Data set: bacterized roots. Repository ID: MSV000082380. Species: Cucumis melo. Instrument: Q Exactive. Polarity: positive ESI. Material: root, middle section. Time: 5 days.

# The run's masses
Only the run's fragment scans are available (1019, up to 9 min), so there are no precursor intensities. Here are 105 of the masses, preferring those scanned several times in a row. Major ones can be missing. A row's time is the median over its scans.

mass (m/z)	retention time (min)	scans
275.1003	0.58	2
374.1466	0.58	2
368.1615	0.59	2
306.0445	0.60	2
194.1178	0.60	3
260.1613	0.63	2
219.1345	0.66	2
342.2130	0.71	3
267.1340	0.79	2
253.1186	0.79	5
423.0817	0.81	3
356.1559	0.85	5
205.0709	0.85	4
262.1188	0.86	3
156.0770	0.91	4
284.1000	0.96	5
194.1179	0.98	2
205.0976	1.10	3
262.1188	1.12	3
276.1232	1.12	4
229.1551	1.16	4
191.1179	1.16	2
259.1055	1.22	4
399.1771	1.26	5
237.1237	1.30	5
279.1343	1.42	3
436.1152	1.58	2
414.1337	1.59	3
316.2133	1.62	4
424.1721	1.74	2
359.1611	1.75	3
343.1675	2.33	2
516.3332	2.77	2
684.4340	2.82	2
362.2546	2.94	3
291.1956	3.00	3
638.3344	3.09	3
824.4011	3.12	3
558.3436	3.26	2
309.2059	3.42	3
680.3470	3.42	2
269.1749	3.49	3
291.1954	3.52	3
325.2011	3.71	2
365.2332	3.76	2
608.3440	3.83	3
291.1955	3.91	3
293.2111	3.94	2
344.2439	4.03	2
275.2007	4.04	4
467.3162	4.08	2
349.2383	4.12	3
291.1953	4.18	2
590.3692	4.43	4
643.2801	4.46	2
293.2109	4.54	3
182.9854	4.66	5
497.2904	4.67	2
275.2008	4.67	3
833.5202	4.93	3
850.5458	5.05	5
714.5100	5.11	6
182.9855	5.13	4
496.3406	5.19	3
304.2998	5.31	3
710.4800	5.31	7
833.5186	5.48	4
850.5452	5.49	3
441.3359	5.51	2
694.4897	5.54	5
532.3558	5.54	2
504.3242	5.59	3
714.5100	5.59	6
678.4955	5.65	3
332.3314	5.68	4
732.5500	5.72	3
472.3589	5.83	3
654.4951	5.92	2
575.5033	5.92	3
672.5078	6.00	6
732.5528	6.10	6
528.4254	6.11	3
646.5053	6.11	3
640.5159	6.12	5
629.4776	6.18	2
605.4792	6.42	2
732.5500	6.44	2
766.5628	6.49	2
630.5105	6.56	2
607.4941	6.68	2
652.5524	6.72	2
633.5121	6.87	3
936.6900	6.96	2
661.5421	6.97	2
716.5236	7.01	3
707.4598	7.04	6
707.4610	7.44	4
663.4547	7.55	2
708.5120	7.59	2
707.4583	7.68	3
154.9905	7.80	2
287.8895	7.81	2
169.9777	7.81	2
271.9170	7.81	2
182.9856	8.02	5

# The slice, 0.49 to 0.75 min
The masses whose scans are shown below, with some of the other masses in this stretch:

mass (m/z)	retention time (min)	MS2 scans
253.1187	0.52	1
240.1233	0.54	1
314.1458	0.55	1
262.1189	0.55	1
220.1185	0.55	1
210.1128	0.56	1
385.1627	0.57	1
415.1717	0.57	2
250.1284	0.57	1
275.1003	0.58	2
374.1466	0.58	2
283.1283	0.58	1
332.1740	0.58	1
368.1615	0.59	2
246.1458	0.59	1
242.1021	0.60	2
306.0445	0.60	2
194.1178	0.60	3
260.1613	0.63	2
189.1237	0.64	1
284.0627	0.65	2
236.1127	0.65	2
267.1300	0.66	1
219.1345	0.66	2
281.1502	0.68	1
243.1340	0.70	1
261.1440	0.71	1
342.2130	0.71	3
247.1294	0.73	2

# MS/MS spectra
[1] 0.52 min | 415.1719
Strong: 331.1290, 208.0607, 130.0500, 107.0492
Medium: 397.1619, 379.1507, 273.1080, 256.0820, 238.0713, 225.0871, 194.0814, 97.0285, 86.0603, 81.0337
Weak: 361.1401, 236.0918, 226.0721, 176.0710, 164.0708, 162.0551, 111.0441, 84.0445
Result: Ion C18H27N2O9+, likely [M+H]+ of C18H26N2O9; structure open. (p = 0.96). Likely class: Carboxylic acids and derivatives.
Peak assignments: m/z 81.0337 C5H5O+; m/z 84.0445 C4H6NO+; m/z 86.0603 C4H8NO+; m/z 97.0285 C5H5O2+; m/z 107.0492 C7H7O+; m/z 111.0441 C6H7O2+; m/z 130.0500 C5H8NO3+; m/z 162.0551 C9H8NO2+; m/z 164.0708 C9H10NO2+; m/z 176.0710 C10H10NO2+; m/z 194.0814 C10H12NO3+; m/z 208.0607 C10H10NO4+; m/z 225.0871 C10H13N2O4+; m/z 226.0721 C10H12NO5+; m/z 236.0918 C12H14NO4+; m/z 238.0713 C11H12NO5+; m/z 256.0820 C11H14NO6+; m/z 273.1080 C11H17N2O6+; m/z 331.1290 C17H19N2O5+; m/z 361.1401 C18H21N2O6+ (loss of 3 H2O); m/z 379.1507 C18H23N2O7+ (loss of 2 H2O); m/z 397.1619 C18H25N2O8+ (loss of H2O)

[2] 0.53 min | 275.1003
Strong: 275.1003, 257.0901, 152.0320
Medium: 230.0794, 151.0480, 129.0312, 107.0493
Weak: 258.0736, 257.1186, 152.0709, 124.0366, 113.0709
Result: Tentative composition C12H16N2NaO4+. (p = 0.54).
Possible structures for C12H16N2O4 [M+Na]+ (probability): NC(CCC(=O)NCc1ccccc1O)C(=O)O (21%); NC(CCC(=O)NCc1ccc(O)cc1)C(=O)O (10%); other (69%)
Peak assignments: m/z 107.0493 C7H7O+; m/z 113.0709 C5H9N2O+; m/z 129.0312 C7H6NaO+; m/z 151.0480 C5H8N2NaO2+; m/z 152.0320 C5H7NNaO3+; m/z 152.0709 C8H10NO2+; m/z 230.0794 C11H13NNaO3+ (loss of CH3NO); m/z 257.0901 C12H14N2NaO3+ (loss of H2O); m/z 258.0736 C12H13NNaO4+ (loss of NH3); m/z 275.1003 C12H16N2NaO4+ precursor

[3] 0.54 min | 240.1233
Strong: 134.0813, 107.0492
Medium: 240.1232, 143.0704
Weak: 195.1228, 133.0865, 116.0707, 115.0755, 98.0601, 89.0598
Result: Ion C12H18NO4+, likely [M+H]+ of C12H17NO4; structure open. (p = 0.97).
Possible structures for C12H17NO4 [M+H]+ (probability): OCC1C(O)C(O)CN1Cc1ccc(O)cc1 (in silico) (11%); OCC1C(O)C(O)CN1Cc1ccccc1O (in silico) (6%); 1-[(2-hydroxyphenyl)methyl]piperidine-3,4,5-triol, Oc1ccccc1CN1CC(O)C(O)C(O)C1 (4%); other (79%)
Peak assignments: m/z 89.0598 C4H9O2+; m/z 107.0492 C7H7O+; m/z 116.0707 C5H10NO2+; m/z 134.0813 C5H12NO3+; m/z 143.0704 C7H11O3+ (loss of C5H7NO); m/z 240.1232 C12H18NO4+ precursor

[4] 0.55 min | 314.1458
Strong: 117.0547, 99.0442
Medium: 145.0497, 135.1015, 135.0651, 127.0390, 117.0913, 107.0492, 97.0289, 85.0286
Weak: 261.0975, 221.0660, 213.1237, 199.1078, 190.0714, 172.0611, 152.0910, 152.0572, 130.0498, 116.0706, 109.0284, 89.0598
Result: Ion C11H24NO9+, likely [M+NH4]+ of C11H20O9; structure open. (p = 0.94).
Peak assignments: m/z 85.0286 C4H5O2+; m/z 89.0598 C4H9O2+; m/z 97.0289 C5H5O2+; m/z 99.0442 C5H7O2+; m/z 107.0492 C7H7O+; m/z 109.0284 C6H5O2+; m/z 117.0547 C5H9O3+; m/z 117.0913 C6H13O2+; m/z 127.0390 C6H7O3+; m/z 135.0651 C5H11O4+; m/z 135.1015 C6H15O3+; m/z 145.0497 C6H9O4+; m/z 172.0611 C7H10NO4+

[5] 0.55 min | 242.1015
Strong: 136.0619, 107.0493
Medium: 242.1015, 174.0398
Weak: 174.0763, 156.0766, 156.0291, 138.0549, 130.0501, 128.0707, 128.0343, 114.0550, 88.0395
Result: Tentative composition C9H17NNaO5+. A better scan would help confirm this.

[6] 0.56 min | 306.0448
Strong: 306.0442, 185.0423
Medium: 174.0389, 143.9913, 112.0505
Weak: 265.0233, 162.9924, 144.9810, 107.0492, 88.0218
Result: Tentatively CN(C)C(=S)SC1OC(CO)C(O)C(O)C1O (C9H17NO5S2, [M+Na]+). (p = 0.61). Likely class: Organooxygen compounds.
Possible structures for C9H17NO5S2 [M+Na]+ (probability): CN(C)C(=S)SC1OC(CO)C(O)C(O)C1O (61%); other (39%)
Peak assignments: m/z 88.0218 C3H6NS+; m/z 107.0492 C7H7O+; m/z 143.9913 C3H7NNaS2+; m/z 306.0442 C9H17NNaO5S2+ precursor

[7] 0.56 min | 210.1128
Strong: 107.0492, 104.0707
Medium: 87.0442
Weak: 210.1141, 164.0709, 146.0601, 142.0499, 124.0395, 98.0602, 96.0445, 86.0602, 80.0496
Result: Ion C11H16NO3+, likely [M+H]+ of C11H15NO3; structure open. (p = 0.88).
Peak assignments: m/z 86.0602 C4H8NO+; m/z 87.0442 C4H7O2+; m/z 96.0445 C5H6NO+; m/z 98.0602 C5H8NO+; m/z 104.0707 C4H10NO2+; m/z 107.0492 C7H7O+; m/z 124.0395 C6H6NO2+ (loss of C5H10O); m/z 142.0499 C6H8NO3+ (loss of C5H8); m/z 164.0709 C9H10NO2+ (loss of C2H6O); m/z 210.1141 C11H16NO3+ precursor

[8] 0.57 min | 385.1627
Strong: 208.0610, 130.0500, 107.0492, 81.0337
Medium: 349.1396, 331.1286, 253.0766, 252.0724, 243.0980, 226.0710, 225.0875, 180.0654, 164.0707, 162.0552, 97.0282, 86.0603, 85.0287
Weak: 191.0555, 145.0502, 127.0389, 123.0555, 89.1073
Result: Fragments with one fitting formula: 130.0500 C5H8NO3+, 123.0555 C6H7N2O+, 89.1073 C4H13N2+, 86.0603 C4H8NO+, 85.0287 C4H5O2+, 81.0337 C5H5O+. Tentative formulas, best first: C18H21N6O4+ 0.10; C17H25N2O8+ 0.10.

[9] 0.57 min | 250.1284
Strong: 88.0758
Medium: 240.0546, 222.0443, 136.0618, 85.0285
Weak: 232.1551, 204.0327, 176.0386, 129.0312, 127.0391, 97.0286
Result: The ion is C10H20NO6+. This ion alone may not settle the call. (p = 0.95).
Peak assignments: m/z 85.0285 C4H5O2+; m/z 88.0758 C4H10NO+

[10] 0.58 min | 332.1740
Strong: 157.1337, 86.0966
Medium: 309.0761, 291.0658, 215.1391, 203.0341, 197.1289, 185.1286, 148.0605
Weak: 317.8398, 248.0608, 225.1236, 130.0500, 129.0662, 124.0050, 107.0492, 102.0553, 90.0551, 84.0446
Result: Fragments with one fitting formula: 157.1337 C8H17N2O+, 90.0551 C3H8NO2+, 86.0966 C5H12N+. Often a marker: 86.0966 (leucine or isoleucine immonium); isomers are possible.

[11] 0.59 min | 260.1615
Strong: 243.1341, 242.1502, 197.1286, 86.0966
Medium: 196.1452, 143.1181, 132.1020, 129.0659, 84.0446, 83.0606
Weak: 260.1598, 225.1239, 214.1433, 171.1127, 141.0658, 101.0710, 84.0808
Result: Ion C11H22N3O4+, likely [M+H]+ of C11H21N3O4; structure open. (p = 0.99).
Possible structures for C11H21N3O4 [M+H]+ (probability): Gln-Ile, CCC(C)C(NC(=O)C(N)CCC(N)=O)C(=O)O (10%); Gln-Leu, CC(C)CC(NC(=O)C(N)CCC(N)=O)C(=O)O (6%); other (84%)
Peak assignments: m/z 83.0606 C4H7N2+; m/z 84.0446 C4H6NO+; m/z 86.0966 C5H12N+; m/z 101.0710 C4H9N2O+; m/z 129.0659 C5H9N2O2+; m/z 132.1020 C6H14NO2+; m/z 143.1181 C7H15N2O+; m/z 171.1127 C8H15N2O2+ (loss of C3H7NO2); m/z 196.1452 C10H18N3O+ (loss of CH2O2 + H2O); m/z 197.1286 C10H17N2O2+ (loss of CH5NO2); m/z 242.1502 C11H20N3O3+ (loss of H2O); m/z 243.1341 C11H19N2O4+ (loss of NH3); m/z 260.1598 C11H22N3O4+ precursor

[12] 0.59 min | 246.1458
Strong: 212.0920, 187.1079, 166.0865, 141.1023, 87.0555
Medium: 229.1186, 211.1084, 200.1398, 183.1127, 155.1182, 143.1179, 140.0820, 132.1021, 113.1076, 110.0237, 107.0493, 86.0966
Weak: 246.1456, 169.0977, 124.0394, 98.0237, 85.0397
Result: [M+H]+ of C10H19N3O4; a weak lead is Asn-Leu, CC(C)CC(NC(=O)C(N)CC(N)=O)C(=O)O or something close to it. (p = 0.52). Likely class: Carboxylic acids and derivatives.
Possible structures for C10H19N3O4 [M+H]+ (probability): Asn-Leu, CC(C)CC(NC(=O)C(N)CC(N)=O)C(=O)O (40%); Asparaginyl-Isoleucine, CCC(C)C(NC(=O)C(N)CC(N)=O)C(=O)O (5%); other (55%)
Peak assignments: m/z 85.0397 C3H5N2O+; m/z 86.0966 C5H12N+; m/z 87.0555 C3H7N2O+; m/z 98.0237 C4H4NO2+; m/z 107.0493 C7H7O+; m/z 110.0237 C5H4NO2+; m/z 113.1076 C6H13N2+; m/z 124.0394 C6H6NO2+; m/z 132.1021 C6H14NO2+; m/z 140.0820 C6H10N3O+; m/z 141.1023 C7H13N2O+; m/z 143.1179 C7H15N2O+; m/z 155.1182 C8H15N2O+ (loss of C2H5NO3); m/z 166.0865 C9H12NO2+; m/z 169.0977 C8H13N2O2+ (loss of C2H7NO2); m/z 183.1127 C9H15N2O2+ (loss of CH5NO2); m/z 187.1079 C8H15N2O3+ (loss of C2H5NO); m/z 200.1398 C9H18N3O2+ (loss of CH2O2); m/z 211.1084 C10H15N2O3+ (loss of H2O + NH3); m/z 229.1186 C10H17N2O4+ (loss of NH3); m/z 246.1456 C10H20N3O4+ precursor

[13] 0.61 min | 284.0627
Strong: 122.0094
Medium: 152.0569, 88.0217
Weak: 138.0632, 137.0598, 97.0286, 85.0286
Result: Appears at about the same time as scan 6, and the two masses fit one molecule, C9H17NO5S2, as [M+Na]+ there and [M+H]+ here. [M+H]+ of C9H17NO5S2, probably CN(C)C(=S)SC1OC(CO)C(O)C(O)C1O. (p = 0.71). Likely class: Organooxygen compounds.
Possible structures for C9H17NO5S2 [M+H]+ (probability): CN(C)C(=S)SC1OC(CO)C(O)C(O)C1O (71%); other (29%)
Peak assignments: m/z 85.0286 C4H5O2+; m/z 88.0217 C3H6NS+; m/z 122.0094 C3H8NS2+; m/z 152.0569 C5H14NS2+

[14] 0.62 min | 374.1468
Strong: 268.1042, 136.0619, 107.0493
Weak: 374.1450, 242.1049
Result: Ion C17H20N5O5+, likely [M+H]+ of C17H19N5O5; structure open. (p = 0.84). Likely class: Purine nucleosides.
Peak assignments: m/z 107.0493 C7H7O+; m/z 136.0619 C5H6N5+; m/z 268.1042 C10H14N5O4+; m/z 374.1450 C17H20N5O5+ precursor

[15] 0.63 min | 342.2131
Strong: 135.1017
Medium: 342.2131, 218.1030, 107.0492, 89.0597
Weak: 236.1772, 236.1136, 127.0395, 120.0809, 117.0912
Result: Tentative formulas, best first: C14H32NO8+ 0.51. If right, neutral C14H28O8, [M+NH4]+. Under C14H32NO8+: fragment formulas: 135.1017 C6H15O3+, 117.0912 C6H13O2+, 107.0492 C7H7O+, 89.0597 C4H9O2+.

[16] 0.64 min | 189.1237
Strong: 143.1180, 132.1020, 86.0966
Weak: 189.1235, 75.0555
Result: Ion C8H17N2O3+, likely [M+H]+ of C8H16N2O3; structure open. (p = 0.98). Likely class: Carboxylic acids and derivatives.
Possible structures for C8H16N2O3 [M+H]+ (probability): Gly-Ile, CCC(C)C(NC(=O)CN)C(=O)O (16%); Gly-Leu, CC(C)CC(NC(=O)CN)C(=O)O (12%); other (72%)
Peak assignments: m/z 86.0966 C5H12N+; m/z 132.1020 C6H14NO2+ (loss of C2H3NO); m/z 143.1180 C7H15N2O+ (loss of CH2O2); m/z 189.1235 C8H17N2O3+ precursor

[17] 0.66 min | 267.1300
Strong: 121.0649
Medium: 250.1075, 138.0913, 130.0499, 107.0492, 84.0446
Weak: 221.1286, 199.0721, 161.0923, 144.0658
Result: Tentative formulas, best first: C8H19N4O6+ 0.65. If right, neutral C8H18N4O6, [M+H]+. Under C8H19N4O6+: peaks explained: 161.0923 C6H13N2O3+, 144.0658 C6H10NO3+, 130.0499 C5H8NO3+, 84.0446 C4H6NO+.

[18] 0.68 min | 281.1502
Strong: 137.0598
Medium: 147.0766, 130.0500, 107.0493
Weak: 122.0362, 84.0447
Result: Level 4: C14H20N2O4 | [M+H]+.
Peak assignments: m/z 84.0447 C4H6NO+; m/z 107.0493 C7H7O+; m/z 130.0500 C5H8NO3+; m/z 137.0598 C8H9O2+; m/z 147.0766 C5H11N2O3+

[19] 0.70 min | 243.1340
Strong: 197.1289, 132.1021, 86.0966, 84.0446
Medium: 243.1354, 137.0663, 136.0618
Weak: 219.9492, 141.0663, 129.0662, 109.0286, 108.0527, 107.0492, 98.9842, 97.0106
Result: Comes out with scan 11, and together they fit one molecule, C11H21N3O4, as [M+H]+ there and [M+H-NH3]+ here. The ion is then C11H19N2O4+.
Peak assignments: m/z 84.0446 C4H6NO+; m/z 86.0966 C5H12N+; m/z 107.0492 C7H7O+; m/z 129.0662 C5H9N2O2+; m/z 132.1021 C6H14NO2+; m/z 141.0663 C6H9N2O2+; m/z 197.1289 C10H17N2O2+ (loss of CH2O2); m/z 243.1354 C11H19N2O4+ precursor

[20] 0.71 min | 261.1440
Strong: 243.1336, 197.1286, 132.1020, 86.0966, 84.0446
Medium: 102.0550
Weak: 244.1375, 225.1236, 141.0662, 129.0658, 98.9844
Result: Ion C11H21N2O5+, likely [M+H]+ of C11H20N2O5; structure open. (p = 0.98).
Possible structures for C11H20N2O5 [M+H]+ (probability): glutamylisoleucine, CCC(C)C(NC(=O)C(N)CCC(=O)O)C(=O)O (43%); Glu-Leu, CC(C)CC(NC(=O)C(N)CCC(=O)O)C(=O)O (3%); gamma-Glu-Ile, CCC(C)C(NC(=O)CCC(N)C(=O)O)C(=O)O (3%); other (51%)
Peak assignments: m/z 84.0446 C4H6NO+; m/z 86.0966 C5H12N+; m/z 102.0550 C4H8NO2+; m/z 129.0658 C5H9N2O2+; m/z 132.1020 C6H14NO2+; m/z 141.0662 C6H9N2O2+; m/z 197.1286 C10H17N2O2+ (loss of CH2O2 + H2O); m/z 225.1236 C11H17N2O3+ (loss of 2 H2O); m/z 243.1336 C11H19N2O4+ (loss of H2O)

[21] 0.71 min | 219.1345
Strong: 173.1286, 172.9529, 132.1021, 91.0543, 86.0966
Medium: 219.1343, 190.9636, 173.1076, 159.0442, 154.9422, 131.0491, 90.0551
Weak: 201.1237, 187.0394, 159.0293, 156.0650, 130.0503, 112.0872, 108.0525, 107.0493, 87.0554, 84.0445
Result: [M+H]+ of C9H18N2O4; a weak lead is Serylleucine, CC(C)CC(NC(=O)C(N)CO)C(=O)O or something close to it. (p = 0.58).
Possible structures for C9H18N2O4 [M+H]+ (probability): Serylleucine, CC(C)CC(NC(=O)C(N)CO)C(=O)O (45%); CC(C)CC(NC(=O)C(O)CN)C(=O)O (5%); other (50%)
Peak assignments: m/z 84.0445 C4H6NO+; m/z 86.0966 C5H12N+; m/z 90.0551 C3H8NO2+; m/z 91.0543 C7H7+; m/z 130.0503 C5H8NO3+ (loss of C4H11NO); m/z 132.1021 C6H14NO2+ (loss of C3H5NO2); m/z 156.0650 C7H10NO3+; m/z 173.1286 C8H17N2O2+ (loss of CH2O2); m/z 201.1237 C9H17N2O3+ (loss of H2O); m/z 219.1343 C9H19N2O4+ precursor

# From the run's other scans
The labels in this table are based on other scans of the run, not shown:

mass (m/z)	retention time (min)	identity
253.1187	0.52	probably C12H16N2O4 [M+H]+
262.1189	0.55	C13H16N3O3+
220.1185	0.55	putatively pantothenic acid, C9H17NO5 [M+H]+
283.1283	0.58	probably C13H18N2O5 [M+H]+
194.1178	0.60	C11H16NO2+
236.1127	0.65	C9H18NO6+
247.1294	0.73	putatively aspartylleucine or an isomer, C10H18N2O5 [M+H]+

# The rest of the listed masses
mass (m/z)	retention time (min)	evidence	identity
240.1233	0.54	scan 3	probably C12H17NO4 [M+H]+
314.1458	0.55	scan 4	probably C11H20O9 [M+NH4]+
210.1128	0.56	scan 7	probably C11H15NO3 [M+H]+
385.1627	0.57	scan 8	not assigned
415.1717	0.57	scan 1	probably C18H26N2O9 [M+H]+
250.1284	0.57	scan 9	probably C10H20NO6+
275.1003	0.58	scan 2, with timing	probably [M+Na]+ of the molecule that gives 253.1187 (C12H16N2O4)
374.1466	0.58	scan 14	probably C17H19N5O5 [M+H]+
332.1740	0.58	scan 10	not assigned
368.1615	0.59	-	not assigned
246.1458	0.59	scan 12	tentatively Asn-Leu or an isomer, C10H19N3O4 [M+H]+
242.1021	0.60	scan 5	tentatively C9H17NNaO5+
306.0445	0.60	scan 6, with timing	probably [M+Na]+ of the molecule that gives 284.0627 (likely CN(C)C(=S)SC1OC(CO)C(O)C(O)C1O)
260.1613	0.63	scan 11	probably C11H21N3O4 [M+H]+
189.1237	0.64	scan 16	probably C8H16N2O3 [M+H]+
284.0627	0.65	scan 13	likely CN(C)C(=S)SC1OC(CO)C(O)C(O)C1O, C9H17NO5S2 [M+H]+
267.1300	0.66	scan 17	not assigned
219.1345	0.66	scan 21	tentatively Serylleucine or an isomer, C9H18N2O4 [M+H]+
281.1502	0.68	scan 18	probably C14H20N2O4 [M+H]+
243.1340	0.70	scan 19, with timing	probably [M+H-NH3]+ of the molecule that gives 260.1613 (C11H21N3O4)
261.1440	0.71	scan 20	probably C11H20N2O5 [M+H]+
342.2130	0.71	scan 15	not assigned

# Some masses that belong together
- At 0.52 min, 2 masses probably come from one molecule, C12H16N2O4: 253.1187 [M+H]+ and 275.1003 [M+Na]+.
- At 0.63 min, 2 masses probably come from one molecule, C11H21N3O4: 260.1613 [M+H]+ and 243.1340 [M+H-NH3]+.
- At 0.65 min, 2 masses probably come from one molecule, likely CN(C)C(=S)SC1OC(CO)C(O)C(O)C1O (C9H17NO5S2): 284.0627 [M+H]+ and 306.0445 [M+Na]+.